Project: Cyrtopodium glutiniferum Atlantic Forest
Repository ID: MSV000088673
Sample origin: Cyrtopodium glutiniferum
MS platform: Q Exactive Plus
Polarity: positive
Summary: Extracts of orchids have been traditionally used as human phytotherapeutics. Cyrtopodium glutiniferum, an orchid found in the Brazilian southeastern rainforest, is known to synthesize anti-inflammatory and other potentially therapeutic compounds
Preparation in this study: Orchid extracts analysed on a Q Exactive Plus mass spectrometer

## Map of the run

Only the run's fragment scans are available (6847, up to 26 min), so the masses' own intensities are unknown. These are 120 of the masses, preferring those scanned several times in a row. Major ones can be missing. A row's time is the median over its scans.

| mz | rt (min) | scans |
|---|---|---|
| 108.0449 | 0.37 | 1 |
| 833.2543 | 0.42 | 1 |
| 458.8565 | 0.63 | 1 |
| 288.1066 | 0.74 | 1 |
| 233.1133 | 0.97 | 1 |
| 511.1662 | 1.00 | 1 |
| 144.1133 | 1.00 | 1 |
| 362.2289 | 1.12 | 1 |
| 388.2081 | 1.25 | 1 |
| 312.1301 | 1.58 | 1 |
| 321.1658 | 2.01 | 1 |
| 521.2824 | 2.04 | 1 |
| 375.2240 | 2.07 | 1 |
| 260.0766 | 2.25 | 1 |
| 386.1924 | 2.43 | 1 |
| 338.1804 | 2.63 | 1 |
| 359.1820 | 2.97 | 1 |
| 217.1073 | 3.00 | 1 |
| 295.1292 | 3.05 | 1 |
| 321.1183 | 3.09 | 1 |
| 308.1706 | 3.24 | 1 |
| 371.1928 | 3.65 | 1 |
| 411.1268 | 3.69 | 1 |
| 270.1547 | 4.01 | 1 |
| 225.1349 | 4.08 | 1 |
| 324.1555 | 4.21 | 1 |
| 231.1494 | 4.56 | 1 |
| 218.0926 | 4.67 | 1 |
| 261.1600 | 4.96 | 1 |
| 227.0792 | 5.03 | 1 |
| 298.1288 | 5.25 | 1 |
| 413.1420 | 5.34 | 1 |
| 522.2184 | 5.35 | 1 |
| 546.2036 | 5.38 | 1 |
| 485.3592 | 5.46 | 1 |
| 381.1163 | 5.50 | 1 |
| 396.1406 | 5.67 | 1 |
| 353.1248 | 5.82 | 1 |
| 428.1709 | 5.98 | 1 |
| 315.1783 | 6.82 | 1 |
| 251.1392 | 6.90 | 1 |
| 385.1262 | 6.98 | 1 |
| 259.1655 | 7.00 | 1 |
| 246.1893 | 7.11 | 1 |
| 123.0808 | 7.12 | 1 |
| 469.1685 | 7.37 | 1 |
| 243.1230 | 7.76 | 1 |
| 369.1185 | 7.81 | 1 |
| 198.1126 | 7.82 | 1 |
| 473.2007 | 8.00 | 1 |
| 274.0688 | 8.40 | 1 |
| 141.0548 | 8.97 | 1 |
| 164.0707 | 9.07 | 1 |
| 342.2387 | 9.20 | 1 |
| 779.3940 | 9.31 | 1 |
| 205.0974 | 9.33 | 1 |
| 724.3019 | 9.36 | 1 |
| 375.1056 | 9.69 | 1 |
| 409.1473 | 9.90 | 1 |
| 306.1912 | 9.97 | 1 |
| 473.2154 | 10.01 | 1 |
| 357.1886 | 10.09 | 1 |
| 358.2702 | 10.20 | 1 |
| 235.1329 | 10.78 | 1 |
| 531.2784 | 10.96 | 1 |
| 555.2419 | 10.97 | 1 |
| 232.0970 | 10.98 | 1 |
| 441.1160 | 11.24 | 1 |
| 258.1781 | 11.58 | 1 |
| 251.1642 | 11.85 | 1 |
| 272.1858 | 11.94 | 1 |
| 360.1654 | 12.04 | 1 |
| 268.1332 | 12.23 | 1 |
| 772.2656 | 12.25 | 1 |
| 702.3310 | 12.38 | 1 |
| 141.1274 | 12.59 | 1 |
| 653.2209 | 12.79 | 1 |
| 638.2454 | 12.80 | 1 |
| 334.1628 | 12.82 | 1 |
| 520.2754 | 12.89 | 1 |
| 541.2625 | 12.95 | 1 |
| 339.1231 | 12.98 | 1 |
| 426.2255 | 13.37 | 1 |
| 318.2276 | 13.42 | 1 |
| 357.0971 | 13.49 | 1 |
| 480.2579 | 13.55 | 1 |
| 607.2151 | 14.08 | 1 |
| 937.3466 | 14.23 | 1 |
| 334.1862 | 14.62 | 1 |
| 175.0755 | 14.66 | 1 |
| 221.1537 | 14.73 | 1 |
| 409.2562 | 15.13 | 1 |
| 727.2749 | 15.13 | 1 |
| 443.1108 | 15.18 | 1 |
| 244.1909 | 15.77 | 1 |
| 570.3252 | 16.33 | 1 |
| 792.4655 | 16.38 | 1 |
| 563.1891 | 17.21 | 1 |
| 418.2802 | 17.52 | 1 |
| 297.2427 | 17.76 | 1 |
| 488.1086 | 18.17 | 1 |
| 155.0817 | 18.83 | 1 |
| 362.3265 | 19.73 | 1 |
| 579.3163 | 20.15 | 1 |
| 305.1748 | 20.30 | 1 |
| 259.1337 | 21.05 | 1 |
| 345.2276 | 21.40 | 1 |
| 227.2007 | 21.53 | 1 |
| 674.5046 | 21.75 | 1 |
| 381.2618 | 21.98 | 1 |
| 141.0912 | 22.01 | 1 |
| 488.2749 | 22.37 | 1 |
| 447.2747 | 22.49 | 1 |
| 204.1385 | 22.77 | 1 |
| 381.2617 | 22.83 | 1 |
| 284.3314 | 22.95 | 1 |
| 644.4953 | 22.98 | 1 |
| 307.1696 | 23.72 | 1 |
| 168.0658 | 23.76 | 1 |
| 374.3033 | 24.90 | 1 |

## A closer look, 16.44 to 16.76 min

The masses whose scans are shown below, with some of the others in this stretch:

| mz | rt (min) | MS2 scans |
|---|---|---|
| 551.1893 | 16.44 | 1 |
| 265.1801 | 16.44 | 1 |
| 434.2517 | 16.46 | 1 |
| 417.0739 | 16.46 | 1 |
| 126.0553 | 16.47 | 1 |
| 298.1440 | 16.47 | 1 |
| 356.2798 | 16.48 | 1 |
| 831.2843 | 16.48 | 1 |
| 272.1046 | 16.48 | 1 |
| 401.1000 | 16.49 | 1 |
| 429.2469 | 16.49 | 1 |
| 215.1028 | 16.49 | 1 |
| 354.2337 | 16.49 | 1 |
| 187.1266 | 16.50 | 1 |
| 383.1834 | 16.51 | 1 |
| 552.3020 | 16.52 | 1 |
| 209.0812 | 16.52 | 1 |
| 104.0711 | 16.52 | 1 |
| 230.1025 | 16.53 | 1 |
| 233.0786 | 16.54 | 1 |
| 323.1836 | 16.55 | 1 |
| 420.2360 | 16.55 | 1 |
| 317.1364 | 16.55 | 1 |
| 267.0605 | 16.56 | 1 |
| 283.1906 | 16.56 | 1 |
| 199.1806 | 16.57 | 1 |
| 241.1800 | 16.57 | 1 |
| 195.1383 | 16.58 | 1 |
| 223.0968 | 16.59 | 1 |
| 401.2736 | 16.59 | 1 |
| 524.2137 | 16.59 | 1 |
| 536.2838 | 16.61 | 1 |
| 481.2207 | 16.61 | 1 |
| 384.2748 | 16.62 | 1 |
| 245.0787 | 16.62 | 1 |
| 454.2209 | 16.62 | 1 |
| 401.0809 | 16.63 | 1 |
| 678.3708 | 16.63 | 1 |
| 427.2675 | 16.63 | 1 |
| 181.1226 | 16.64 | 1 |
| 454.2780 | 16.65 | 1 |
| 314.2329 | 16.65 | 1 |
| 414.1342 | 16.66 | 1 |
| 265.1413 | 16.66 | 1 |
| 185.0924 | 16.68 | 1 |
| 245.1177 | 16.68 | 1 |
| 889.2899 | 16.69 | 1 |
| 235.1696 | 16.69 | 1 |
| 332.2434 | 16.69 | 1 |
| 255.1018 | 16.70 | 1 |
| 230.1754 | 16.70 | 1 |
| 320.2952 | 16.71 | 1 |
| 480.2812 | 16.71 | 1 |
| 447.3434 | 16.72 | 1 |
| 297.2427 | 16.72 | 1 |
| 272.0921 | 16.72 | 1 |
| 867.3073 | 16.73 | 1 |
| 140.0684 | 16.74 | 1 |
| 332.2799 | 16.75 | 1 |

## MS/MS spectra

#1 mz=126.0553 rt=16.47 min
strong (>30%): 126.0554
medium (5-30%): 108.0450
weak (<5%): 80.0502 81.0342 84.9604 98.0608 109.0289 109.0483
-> The ion is C6H8NO2+. May be an in-source fragment. Estimated probability 1.00.
Assigned peaks: m/z 80.0502 C5H6N+; m/z 81.0342 C5H5O+; m/z 108.0450 C6H6NO+; m/z 109.0289 C6H5O2+; m/z 126.0554 C6H8NO2+ precursor

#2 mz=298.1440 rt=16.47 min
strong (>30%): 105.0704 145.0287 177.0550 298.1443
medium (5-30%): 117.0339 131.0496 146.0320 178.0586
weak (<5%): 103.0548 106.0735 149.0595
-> The ion is C18H20NO3+. Estimated probability 1.00.
Assigned peaks: m/z 105.0704 C8H9+; m/z 117.0339 C8H5O+; m/z 131.0496 C9H7O+; m/z 145.0287 C9H5O2+; m/z 177.0550 C10H9O3+; m/z 298.1443 C18H20NO3+ precursor

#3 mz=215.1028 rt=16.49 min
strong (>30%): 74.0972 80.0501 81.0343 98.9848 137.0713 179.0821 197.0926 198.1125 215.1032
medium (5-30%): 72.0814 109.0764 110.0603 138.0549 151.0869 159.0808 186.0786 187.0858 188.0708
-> Ion C9H15N2O4+, likely [M+H]+ of C9H14N2O4; structure open. Estimated probability 0.98.
Chance of each structure for C9H14N2O4 [M+H]+: 1-(5-methylpyrazin-2-yl)butane-1,2,3,4-tetrol, Cc1cnc(C(O)C(O)C(O)CO)cn1: 0.07; 1-(6-methylpyrazin-2-yl)butane-1,2,3,4-tetrol, Cc1cncc(C(O)C(O)C(O)CO)n1: 0.07; none of these: 0.86
Assigned peaks: m/z 72.0814 C4H10N+; m/z 74.0972 C4H12N+; m/z 80.0501 C5H6N+; m/z 81.0343 C5H5O+; m/z 109.0764 C6H9N2+; m/z 110.0603 C6H8NO+; m/z 137.0713 C7H9N2O+; m/z 138.0549 C7H8NO2+; m/z 151.0869 C8H11N2O+; m/z 179.0821 C9H11N2O2+; m/z 197.0926 C9H13N2O3+; m/z 215.1032 C9H15N2O4+ precursor

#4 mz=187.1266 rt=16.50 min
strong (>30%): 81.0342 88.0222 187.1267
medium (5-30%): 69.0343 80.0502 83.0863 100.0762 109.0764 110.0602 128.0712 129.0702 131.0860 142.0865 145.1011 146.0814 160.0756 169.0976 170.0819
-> Tentatively 3-cyclohexyl-1,1-dimethylthiourea, CN(C)C(=S)NC1CCCCC1 or a related isomer (C9H18N2S, [M+H]+). Estimated probability 0.51.
Chance of each structure for C9H18N2S [M+H]+: 3-cyclohexyl-1,1-dimethylthiourea, CN(C)C(=S)NC1CCCCC1: 0.34; none of these: 0.66
Assigned peaks: m/z 80.0502 C5H6N+; m/z 83.0863 C6H11+; m/z 88.0222 C3H6NS+; m/z 109.0764 C6H9N2+; m/z 187.1267 C9H19N2S+ precursor

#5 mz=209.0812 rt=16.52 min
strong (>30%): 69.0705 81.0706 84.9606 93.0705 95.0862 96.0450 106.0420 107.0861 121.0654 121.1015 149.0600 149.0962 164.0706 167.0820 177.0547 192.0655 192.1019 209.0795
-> The ion is C11H13O4+. Estimated probability 0.99.
Chance of each structure: Genipin, COC(=O)C1=COC(O)C2C(CO)=CCC12 as [M+H-H2O]+: 0.25; COC(=O)C1=COC2OCC3=CCC1C32 as [M+H]+: 0.03; none of these: 0.72
Assigned peaks: m/z 69.0705 C5H9+; m/z 81.0706 C6H9+; m/z 93.0705 C7H9+; m/z 95.0862 C7H11+; m/z 106.0420 C7H6O+•; m/z 107.0861 C8H11+; m/z 121.0654 C8H9O+; m/z 121.1015 C9H13+; m/z 149.0600 C9H9O2+; m/z 177.0547 C10H9O3+; m/z 209.0795 C11H13O4+ precursor

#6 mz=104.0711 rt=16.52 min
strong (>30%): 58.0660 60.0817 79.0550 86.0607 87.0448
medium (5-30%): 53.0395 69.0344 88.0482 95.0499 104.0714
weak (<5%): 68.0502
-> Ion C4H10NO2+, likely [M+H]+ of C4H9NO2; structure open. Estimated probability 0.99.
Chance of each structure for C4H9NO2 [M+H]+: gamma-Aminobutyric acid, NCCCC(=O)O: 0.13; none of these: 0.87
Assigned peaks: m/z 58.0660 C3H8N+; m/z 60.0817 C3H10N+; m/z 69.0344 C4H5O+; m/z 86.0607 C4H8NO+; m/z 87.0448 C4H7O2+; m/z 104.0714 C4H10NO2+ precursor

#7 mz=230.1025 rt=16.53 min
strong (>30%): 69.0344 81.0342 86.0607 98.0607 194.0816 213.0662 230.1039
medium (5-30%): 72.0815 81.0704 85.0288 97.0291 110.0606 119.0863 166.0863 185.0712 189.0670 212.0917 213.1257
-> The ion is C10H16NO5+. Estimated probability 0.99.
Assigned peaks: m/z 69.0344 C4H5O+; m/z 72.0815 C4H10N+; m/z 81.0342 C5H5O+; m/z 81.0704 C6H9+; m/z 85.0288 C4H5O2+; m/z 86.0607 C4H8NO+; m/z 97.0291 C5H5O2+; m/z 98.0607 C5H8NO+; m/z 110.0606 C6H8NO+; m/z 119.0863 C9H11+; m/z 166.0863 C9H12NO2+; m/z 194.0816 C10H12NO3+; m/z 212.0917 C10H14NO4+; m/z 230.1039 C10H16NO5+ precursor

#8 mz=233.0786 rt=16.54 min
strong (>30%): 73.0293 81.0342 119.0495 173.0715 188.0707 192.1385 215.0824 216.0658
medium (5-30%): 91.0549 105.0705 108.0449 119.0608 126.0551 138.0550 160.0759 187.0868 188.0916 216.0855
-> Ion formula probably C11H14NaO4+. This spectrum alone may not be enough to confirm it. Some main peaks are unassigned, so the spectrum may be mixed.

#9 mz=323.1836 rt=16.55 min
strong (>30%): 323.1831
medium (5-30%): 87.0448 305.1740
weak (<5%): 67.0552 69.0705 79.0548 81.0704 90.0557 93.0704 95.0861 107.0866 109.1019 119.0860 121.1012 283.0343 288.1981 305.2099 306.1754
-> Ion formula probably C16H28NaO5+. Another ion of the same compound would help confirm this. Estimated probability 0.81.
Assigned peaks: m/z 67.0552 C5H7+; m/z 69.0705 C5H9+; m/z 79.0548 C6H7+; m/z 81.0704 C6H9+; m/z 87.0448 C4H7O2+; m/z 93.0704 C7H9+; m/z 95.0861 C7H11+; m/z 107.0866 C8H11+; m/z 109.1019 C8H13+; m/z 119.0860 C9H11+; m/z 121.1012 C9H13+; m/z 305.1740 C16H26NaO4+; m/z 323.1831 C16H28NaO5+ precursor

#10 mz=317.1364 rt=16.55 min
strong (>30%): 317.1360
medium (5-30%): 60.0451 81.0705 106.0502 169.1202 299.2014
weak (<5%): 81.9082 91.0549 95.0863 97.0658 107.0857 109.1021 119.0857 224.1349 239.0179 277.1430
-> Ion formula probably C16H22NaO5+. This scan alone may not settle the call. Estimated probability 0.76.
Assigned peaks: m/z 81.0705 C6H9+; m/z 91.0549 C7H7+; m/z 95.0863 C7H11+; m/z 97.0658 C6H9O+; m/z 107.0857 C8H11+; m/z 109.1021 C8H13+; m/z 119.0857 C9H11+; m/z 169.1202 C8H18NaO2+; m/z 317.1360 C16H22NaO5+ precursor

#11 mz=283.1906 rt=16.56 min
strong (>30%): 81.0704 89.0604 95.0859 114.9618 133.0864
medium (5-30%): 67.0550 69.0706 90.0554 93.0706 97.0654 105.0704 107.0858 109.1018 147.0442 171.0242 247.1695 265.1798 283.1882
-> Ion C16H27O4+, likely [M+H]+ of C16H26O4; structure open. Estimated probability 0.87.
Assigned peaks: m/z 67.0550 C5H7+; m/z 69.0706 C5H9+; m/z 81.0704 C6H9+; m/z 93.0706 C7H9+; m/z 95.0859 C7H11+; m/z 97.0654 C6H9O+; m/z 105.0704 C8H9+; m/z 107.0858 C8H11+; m/z 109.1018 C8H13+; m/z 147.0442 C9H7O2+; m/z 247.1695 C16H23O2+

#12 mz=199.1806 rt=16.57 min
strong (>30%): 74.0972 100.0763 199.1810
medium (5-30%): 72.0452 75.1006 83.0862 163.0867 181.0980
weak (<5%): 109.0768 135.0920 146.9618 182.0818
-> Ion C11H23N2O+, likely [M+H]+ of C11H22N2O; structure open. Estimated probability 0.98.
Chance of each structure for C11H22N2O [M+H]+: 3-cyclohexyl-1,1-diethylurea, CCN(CC)C(=O)NC1CCCCC1: 0.17; 3-(cyclopentylmethyl)-1,1-diethylurea, CCN(CC)C(=O)NCC1CCCC1: 0.05; none of these: 0.78
Assigned peaks: m/z 72.0452 C3H6NO+; m/z 74.0972 C4H12N+; m/z 83.0862 C6H11+; m/z 100.0763 C5H10NO+; m/z 199.1810 C11H23N2O+ precursor

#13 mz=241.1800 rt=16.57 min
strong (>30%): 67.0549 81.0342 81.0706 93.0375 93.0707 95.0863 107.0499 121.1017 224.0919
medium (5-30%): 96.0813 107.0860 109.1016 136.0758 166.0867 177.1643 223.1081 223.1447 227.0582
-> The ion is C14H25O3+. Estimated probability 1.00.
Assigned peaks: m/z 67.0549 C5H7+; m/z 81.0342 C5H5O+; m/z 81.0706 C6H9+; m/z 93.0707 C7H9+; m/z 95.0863 C7H11+; m/z 107.0499 C7H7O+; m/z 107.0860 C8H11+; m/z 109.1016 C8H13+; m/z 121.1017 C9H13+; m/z 177.1643 C13H21+

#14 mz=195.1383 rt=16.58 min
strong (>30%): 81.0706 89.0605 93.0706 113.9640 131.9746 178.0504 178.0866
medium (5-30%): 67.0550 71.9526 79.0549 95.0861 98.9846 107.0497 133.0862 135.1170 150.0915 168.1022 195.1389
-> The ion is C12H19O2+. Estimated probability 1.00.
Assigned peaks: m/z 67.0550 C5H7+; m/z 79.0549 C6H7+; m/z 81.0706 C6H9+; m/z 93.0706 C7H9+; m/z 95.0861 C7H11+; m/z 107.0497 C7H7O+; m/z 135.1170 C10H15+; m/z 195.1389 C12H19O2+ precursor

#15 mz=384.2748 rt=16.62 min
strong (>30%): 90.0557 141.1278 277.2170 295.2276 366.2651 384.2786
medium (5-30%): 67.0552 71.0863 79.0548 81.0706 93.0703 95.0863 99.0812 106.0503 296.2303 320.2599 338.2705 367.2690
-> The ion is C21H38NO5+. Estimated probability 1.00. Likely class: Carboxylic acids and derivatives.
Assigned peaks: m/z 67.0552 C5H7+; m/z 71.0863 C5H11+; m/z 79.0548 C6H7+; m/z 81.0706 C6H9+; m/z 90.0557 C3H8NO2+; m/z 93.0703 C7H9+; m/z 95.0863 C7H11+; m/z 99.0812 C6H11O+; m/z 106.0503 C3H8NO3+; m/z 141.1278 C9H17O+; m/z 277.2170 C18H29O2+; m/z 295.2276 C18H31O3+; m/z 320.2599 C20H34NO2+; m/z 338.2705 C20H36NO3+; m/z 366.2651 C21H36NO4+; m/z 384.2786 C21H38NO5+ precursor

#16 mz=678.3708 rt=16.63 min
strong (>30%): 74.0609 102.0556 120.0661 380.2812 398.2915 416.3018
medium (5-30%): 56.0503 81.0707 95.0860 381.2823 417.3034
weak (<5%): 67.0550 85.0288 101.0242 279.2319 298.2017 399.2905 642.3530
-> Ion formula probably C32H56NO14+. Estimated probability 0.51.
Assigned peaks: m/z 56.0503 C3H6N+; m/z 67.0550 C5H7+; m/z 74.0609 C3H8NO+; m/z 81.0707 C6H9+; m/z 95.0860 C7H11+; m/z 101.0242 C4H5O3+; m/z 102.0556 C4H8NO2+; m/z 120.0661 C4H10NO3+; m/z 380.2812 C22H38NO4+; m/z 398.2915 C22H40NO5+; m/z 416.3018 C22H42NO6+

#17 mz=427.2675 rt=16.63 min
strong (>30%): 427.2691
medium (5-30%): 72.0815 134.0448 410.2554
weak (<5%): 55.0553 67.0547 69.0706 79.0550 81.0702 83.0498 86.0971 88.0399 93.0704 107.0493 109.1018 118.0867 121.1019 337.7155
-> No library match. No formula scored well. Low-mass fragments fit 121.1019 C9H13+, 118.0867 C5H12NO2+, 109.1018 C8H13+, 107.0493 C7H7O+, 93.0704 C7H9+, 88.0399 C3H6NO2+, 86.0971 C5H12N+, 83.0498 C5H7O+, 81.0702 C6H9+, 79.0550 C6H7+, 72.0815 C4H10N+, 69.0706 C5H9+, 67.0547 C5H7+. Possible markers: 86.0971 (leucine or isoleucine immonium).

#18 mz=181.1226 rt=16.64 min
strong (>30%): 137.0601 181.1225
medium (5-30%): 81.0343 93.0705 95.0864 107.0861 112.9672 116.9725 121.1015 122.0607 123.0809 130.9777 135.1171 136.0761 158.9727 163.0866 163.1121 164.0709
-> The ion is C11H17O2+. Estimated probability 1.00.
Assigned peaks: m/z 81.0343 C5H5O+; m/z 93.0705 C7H9+; m/z 95.0864 C7H11+; m/z 107.0861 C8H11+; m/z 121.1015 C9H13+; m/z 123.0809 C8H11O+; m/z 135.1171 C10H15+; m/z 137.0601 C8H9O2+; m/z 163.1121 C11H15O+; m/z 181.1225 C11H17O2+ precursor

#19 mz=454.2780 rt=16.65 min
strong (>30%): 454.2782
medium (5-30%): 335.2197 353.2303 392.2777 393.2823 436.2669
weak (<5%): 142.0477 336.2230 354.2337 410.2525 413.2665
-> Ion C22H41NNaO7+, likely [M+Na]+ of C22H41NO7; structure open.

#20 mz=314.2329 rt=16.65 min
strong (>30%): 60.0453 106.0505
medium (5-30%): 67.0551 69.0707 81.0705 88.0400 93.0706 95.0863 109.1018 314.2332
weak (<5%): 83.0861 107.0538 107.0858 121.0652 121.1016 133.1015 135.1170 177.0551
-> The ion is C17H32NO4+. Estimated probability 0.99. Likely class: Carboxylic acids and derivatives.
Assigned peaks: m/z 60.0453 C2H6NO+; m/z 67.0551 C5H7+; m/z 69.0707 C5H9+; m/z 81.0705 C6H9+; m/z 83.0861 C6H11+; m/z 88.0400 C3H6NO2+; m/z 93.0706 C7H9+; m/z 95.0863 C7H11+; m/z 106.0505 C3H8NO3+; m/z 107.0858 C8H11+; m/z 109.1018 C8H13+; m/z 121.1016 C9H13+; m/z 135.1170 C10H15+; m/z 314.2332 C17H32NO4+ precursor

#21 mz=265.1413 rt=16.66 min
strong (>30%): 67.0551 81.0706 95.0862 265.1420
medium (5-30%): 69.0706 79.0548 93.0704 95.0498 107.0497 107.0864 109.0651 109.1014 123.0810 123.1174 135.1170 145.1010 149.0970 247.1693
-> Ion C13H22NaO4+, likely [M+Na]+ of C13H22O4; structure open. Estimated probability 0.76.
Assigned peaks: m/z 67.0551 C5H7+; m/z 69.0706 C5H9+; m/z 79.0548 C6H7+; m/z 81.0706 C6H9+; m/z 93.0704 C7H9+; m/z 95.0498 C6H7O+; m/z 95.0862 C7H11+; m/z 107.0497 C7H7O+; m/z 107.0864 C8H11+; m/z 109.0651 C7H9O+; m/z 109.1014 C8H13+; m/z 123.0810 C8H11O+; m/z 123.1174 C9H15+; m/z 135.1170 C10H15+; m/z 145.1010 C11H13+; m/z 149.0970 C10H13O+; m/z 265.1420 C13H22NaO4+ precursor

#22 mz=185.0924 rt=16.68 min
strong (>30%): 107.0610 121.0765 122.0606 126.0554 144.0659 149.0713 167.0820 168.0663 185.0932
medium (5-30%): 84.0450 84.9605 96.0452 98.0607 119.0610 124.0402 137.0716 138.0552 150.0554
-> The ion is C8H13N2O3+. Estimated probability 0.99.
Assigned peaks: m/z 84.0450 C4H6NO+; m/z 96.0452 C5H6NO+; m/z 98.0607 C5H8NO+; m/z 107.0610 C6H7N2+; m/z 119.0610 C7H7N2+; m/z 121.0765 C7H9N2+; m/z 122.0606 C7H8NO+; m/z 124.0402 C6H6NO2+; m/z 126.0554 C6H8NO2+; m/z 137.0716 C7H9N2O+; m/z 138.0552 C7H8NO2+; m/z 144.0659 C6H10NO3+; m/z 149.0713 C8H9N2O+; m/z 150.0554 C8H8NO2+; m/z 167.0820 C8H11N2O2+; m/z 168.0663 C8H10NO3+; m/z 185.0932 C8H13N2O3+ precursor

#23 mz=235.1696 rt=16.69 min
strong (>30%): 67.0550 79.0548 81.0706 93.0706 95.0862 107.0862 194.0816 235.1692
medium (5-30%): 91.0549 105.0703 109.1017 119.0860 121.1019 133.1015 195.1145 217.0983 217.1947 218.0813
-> The ion is C15H23O2+. Estimated probability 1.00.
Assigned peaks: m/z 67.0550 C5H7+; m/z 79.0548 C6H7+; m/z 81.0706 C6H9+; m/z 91.0549 C7H7+; m/z 93.0706 C7H9+; m/z 95.0862 C7H11+; m/z 105.0703 C8H9+; m/z 107.0862 C8H11+; m/z 109.1017 C8H13+; m/z 119.0860 C9H11+; m/z 121.1019 C9H13+; m/z 133.1015 C10H13+; m/z 235.1692 C15H23O2+ precursor

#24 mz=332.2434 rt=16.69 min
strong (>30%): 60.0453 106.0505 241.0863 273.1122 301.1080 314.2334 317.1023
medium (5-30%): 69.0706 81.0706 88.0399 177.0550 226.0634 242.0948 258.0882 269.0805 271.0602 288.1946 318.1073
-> Ion C17H34NO5+, likely [M+H]+ of C17H33NO5; structure open.

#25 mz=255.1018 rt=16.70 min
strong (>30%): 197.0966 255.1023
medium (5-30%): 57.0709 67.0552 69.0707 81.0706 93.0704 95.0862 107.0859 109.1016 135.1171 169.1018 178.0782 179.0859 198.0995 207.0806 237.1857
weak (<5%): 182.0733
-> The ion is C16H15O3+. Estimated probability 0.99.
Assigned peaks: m/z 57.0709 C4H9+; m/z 67.0552 C5H7+; m/z 69.0707 C5H9+; m/z 81.0706 C6H9+; m/z 93.0704 C7H9+; m/z 107.0859 C8H11+; m/z 169.1018 C13H13+; m/z 178.0782 C14H10+•; m/z 179.0859 C14H11+; m/z 182.0733 C13H10O+•; m/z 197.0966 C14H13O+; m/z 207.0806 C15H11O+; m/z 255.1023 C16H15O3+ precursor

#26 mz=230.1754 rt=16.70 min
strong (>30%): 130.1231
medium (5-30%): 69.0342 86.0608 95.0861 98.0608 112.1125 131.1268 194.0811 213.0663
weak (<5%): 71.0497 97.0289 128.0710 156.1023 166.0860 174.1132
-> [M+H]+ of C12H23NO3. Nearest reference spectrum Icaridin, CCC(C)OC(=O)N1CCCCC1CCO; the fit is partial, so an isomer is as likely.
Assigned peaks: m/z 71.0497 C4H7O+; m/z 95.0861 C7H11+; m/z 112.1125 C7H14N+; m/z 128.0710 C6H10NO2+; m/z 130.1231 C7H16NO+; m/z 156.1023 C8H14NO2+; m/z 174.1132 C8H16NO3+

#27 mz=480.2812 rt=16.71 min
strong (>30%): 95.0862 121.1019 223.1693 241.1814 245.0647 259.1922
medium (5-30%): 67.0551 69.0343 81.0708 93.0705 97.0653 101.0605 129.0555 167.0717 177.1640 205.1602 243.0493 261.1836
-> Ion formula probably C22H42NO10+. Estimated probability 0.61.
Assigned peaks: m/z 67.0551 C5H7+; m/z 69.0343 C4H5O+; m/z 81.0708 C6H9+; m/z 93.0705 C7H9+; m/z 95.0862 C7H11+; m/z 97.0653 C6H9O+; m/z 101.0605 C5H9O2+; m/z 121.1019 C9H13+; m/z 129.0555 C6H9O3+; m/z 167.0717 C9H11O3+; m/z 177.1640 C13H21+; m/z 205.1602 C14H21O+; m/z 223.1693 C14H23O2+; m/z 241.1814 C14H25O3+; m/z 259.1922 C14H27O4+

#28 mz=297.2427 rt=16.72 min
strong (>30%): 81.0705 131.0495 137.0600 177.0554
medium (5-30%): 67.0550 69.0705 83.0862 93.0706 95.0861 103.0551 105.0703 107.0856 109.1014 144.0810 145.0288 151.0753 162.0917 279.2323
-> The ion is C18H33O3+. Estimated probability 1.00.
Assigned peaks: m/z 67.0550 C5H7+; m/z 69.0705 C5H9+; m/z 81.0705 C6H9+; m/z 83.0862 C6H11+; m/z 93.0706 C7H9+; m/z 95.0861 C7H11+; m/z 103.0551 C8H7+; m/z 105.0703 C8H9+; m/z 107.0856 C8H11+; m/z 109.1014 C8H13+; m/z 137.0600 C8H9O2+; m/z 151.0753 C9H11O2+; m/z 279.2323 C18H31O2+

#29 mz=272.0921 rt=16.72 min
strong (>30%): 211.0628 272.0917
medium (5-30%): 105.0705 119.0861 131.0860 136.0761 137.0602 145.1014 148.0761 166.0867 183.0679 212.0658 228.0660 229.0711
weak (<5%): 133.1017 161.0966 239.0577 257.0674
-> Ion C15H14NO4+, likely [M+H]+ of C15H13NO4; structure open. Estimated probability 0.99.
Assigned peaks: m/z 105.0705 C8H9+; m/z 119.0861 C9H11+; m/z 131.0860 C10H11+; m/z 136.0761 C8H10NO+; m/z 137.0602 C8H9O2+; m/z 148.0761 C9H10NO+; m/z 183.0679 C12H9NO+•; m/z 211.0628 C13H9NO2+•; m/z 228.0660 C13H10NO3+; m/z 272.0917 C15H14NO4+ precursor

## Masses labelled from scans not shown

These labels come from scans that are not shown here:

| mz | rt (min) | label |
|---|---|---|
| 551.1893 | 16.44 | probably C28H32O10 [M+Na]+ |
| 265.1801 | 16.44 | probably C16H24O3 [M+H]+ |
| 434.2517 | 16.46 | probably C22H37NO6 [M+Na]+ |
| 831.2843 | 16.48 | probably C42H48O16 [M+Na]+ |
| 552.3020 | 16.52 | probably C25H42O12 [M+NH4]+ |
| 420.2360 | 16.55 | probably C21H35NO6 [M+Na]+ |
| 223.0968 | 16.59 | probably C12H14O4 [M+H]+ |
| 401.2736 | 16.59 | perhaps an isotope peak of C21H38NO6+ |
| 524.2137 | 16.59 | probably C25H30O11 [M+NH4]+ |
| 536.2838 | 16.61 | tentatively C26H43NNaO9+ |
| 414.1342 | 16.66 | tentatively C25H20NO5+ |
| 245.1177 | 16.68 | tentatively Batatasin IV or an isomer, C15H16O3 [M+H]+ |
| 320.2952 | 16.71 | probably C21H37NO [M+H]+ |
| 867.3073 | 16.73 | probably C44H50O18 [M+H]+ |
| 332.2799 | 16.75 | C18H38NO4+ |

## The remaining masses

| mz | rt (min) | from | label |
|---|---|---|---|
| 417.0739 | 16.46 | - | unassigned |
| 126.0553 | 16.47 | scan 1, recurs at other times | C6H8NO2+ (perhaps background, or a peak's tail) |
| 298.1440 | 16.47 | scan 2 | C18H20NO3+ |
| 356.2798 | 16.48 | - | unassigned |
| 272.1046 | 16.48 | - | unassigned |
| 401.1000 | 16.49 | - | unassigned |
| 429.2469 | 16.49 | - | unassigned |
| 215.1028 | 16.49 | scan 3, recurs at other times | probably C9H14N2O4 [M+H]+ (perhaps background, or a peak's tail) |
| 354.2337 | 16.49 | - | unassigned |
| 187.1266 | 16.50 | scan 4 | tentatively 3-cyclohexyl-1,1-dimethylthiourea or an isomer, C9H18N2S [M+H]+ |
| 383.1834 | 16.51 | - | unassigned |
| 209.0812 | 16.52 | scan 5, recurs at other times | C11H13O4+ (perhaps background, or a peak's tail) |
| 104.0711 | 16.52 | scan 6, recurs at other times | probably C4H9NO2 [M+H]+ (perhaps background, or a peak's tail) |
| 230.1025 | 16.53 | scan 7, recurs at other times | C10H16NO5+ (perhaps background, or a peak's tail) |
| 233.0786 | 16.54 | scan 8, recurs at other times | tentatively C11H14NaO4+ (the spectrum may be mixed) (perhaps background, or a peak's tail) |
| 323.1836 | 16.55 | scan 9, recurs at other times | tentatively C16H28NaO5+ (perhaps background, or a peak's tail) |
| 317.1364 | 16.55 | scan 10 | tentatively C16H22NaO5+ |
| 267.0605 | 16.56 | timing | probably [M+2Na-H]+ of the molecule that gives 223.0968 (C12H14O4) |
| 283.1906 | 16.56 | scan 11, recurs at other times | probably C16H26O4 [M+H]+ (perhaps background, or a peak's tail) |
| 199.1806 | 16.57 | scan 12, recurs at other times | probably C11H22N2O [M+H]+ (perhaps background, or a peak's tail) |
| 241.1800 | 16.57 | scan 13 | C14H25O3+ |
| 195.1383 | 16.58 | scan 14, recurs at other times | C12H19O2+ (perhaps background, or a peak's tail) |
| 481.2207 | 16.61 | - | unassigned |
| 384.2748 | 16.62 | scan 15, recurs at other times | C21H38NO5+ (perhaps background, or a peak's tail) |
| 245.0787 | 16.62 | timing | probably [M+Na]+ of the molecule that gives 223.0968 (C12H14O4) |
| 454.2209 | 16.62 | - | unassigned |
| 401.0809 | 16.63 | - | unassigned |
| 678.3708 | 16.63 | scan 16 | tentatively C32H56NO14+ |
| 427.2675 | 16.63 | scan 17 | unassigned |
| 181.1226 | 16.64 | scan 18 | C11H17O2+ |
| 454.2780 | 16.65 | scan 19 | probably C22H41NO7 [M+Na]+ |
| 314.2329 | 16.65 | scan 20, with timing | probably [M+H-H2O]+ of the molecule that gives 332.2434 (C17H33NO5) |
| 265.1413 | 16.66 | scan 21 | probably C13H22O4 [M+Na]+ |
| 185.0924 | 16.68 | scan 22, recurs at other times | C8H13N2O3+ (perhaps background, or a peak's tail) |
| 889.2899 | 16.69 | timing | probably [M+Na]+ of the molecule that gives 867.3073 (C44H50O18) |
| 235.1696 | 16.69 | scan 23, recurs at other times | C15H23O2+ (perhaps background, or a peak's tail) |
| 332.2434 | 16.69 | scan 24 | probably C17H33NO5 [M+H]+ |
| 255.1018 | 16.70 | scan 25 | C16H15O3+ |
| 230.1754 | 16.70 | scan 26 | tentatively Icaridin or an isomer, C12H23NO3 [M+H]+ |
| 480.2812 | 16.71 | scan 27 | tentatively C22H42NO10+ |
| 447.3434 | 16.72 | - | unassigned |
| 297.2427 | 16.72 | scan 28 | C18H33O3+ |
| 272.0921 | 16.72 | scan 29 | probably C15H13NO4 [M+H]+ |
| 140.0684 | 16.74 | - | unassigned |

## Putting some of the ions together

- At 16.59 min, 3 masses probably come from one molecule, C12H14O4: 223.0968 [M+H]+, 245.0787 [M+Na]+ and 267.0605 [M+2Na-H]+.
- At 16.69 min, 2 masses probably come from one molecule, C17H33NO5: 332.2434 [M+H]+ and 314.2329 [M+H-H2O]+.
- At 16.73 min, 2 masses probably come from one molecule, C44H50O18: 867.3073 [M+H]+ and 889.2899 [M+Na]+.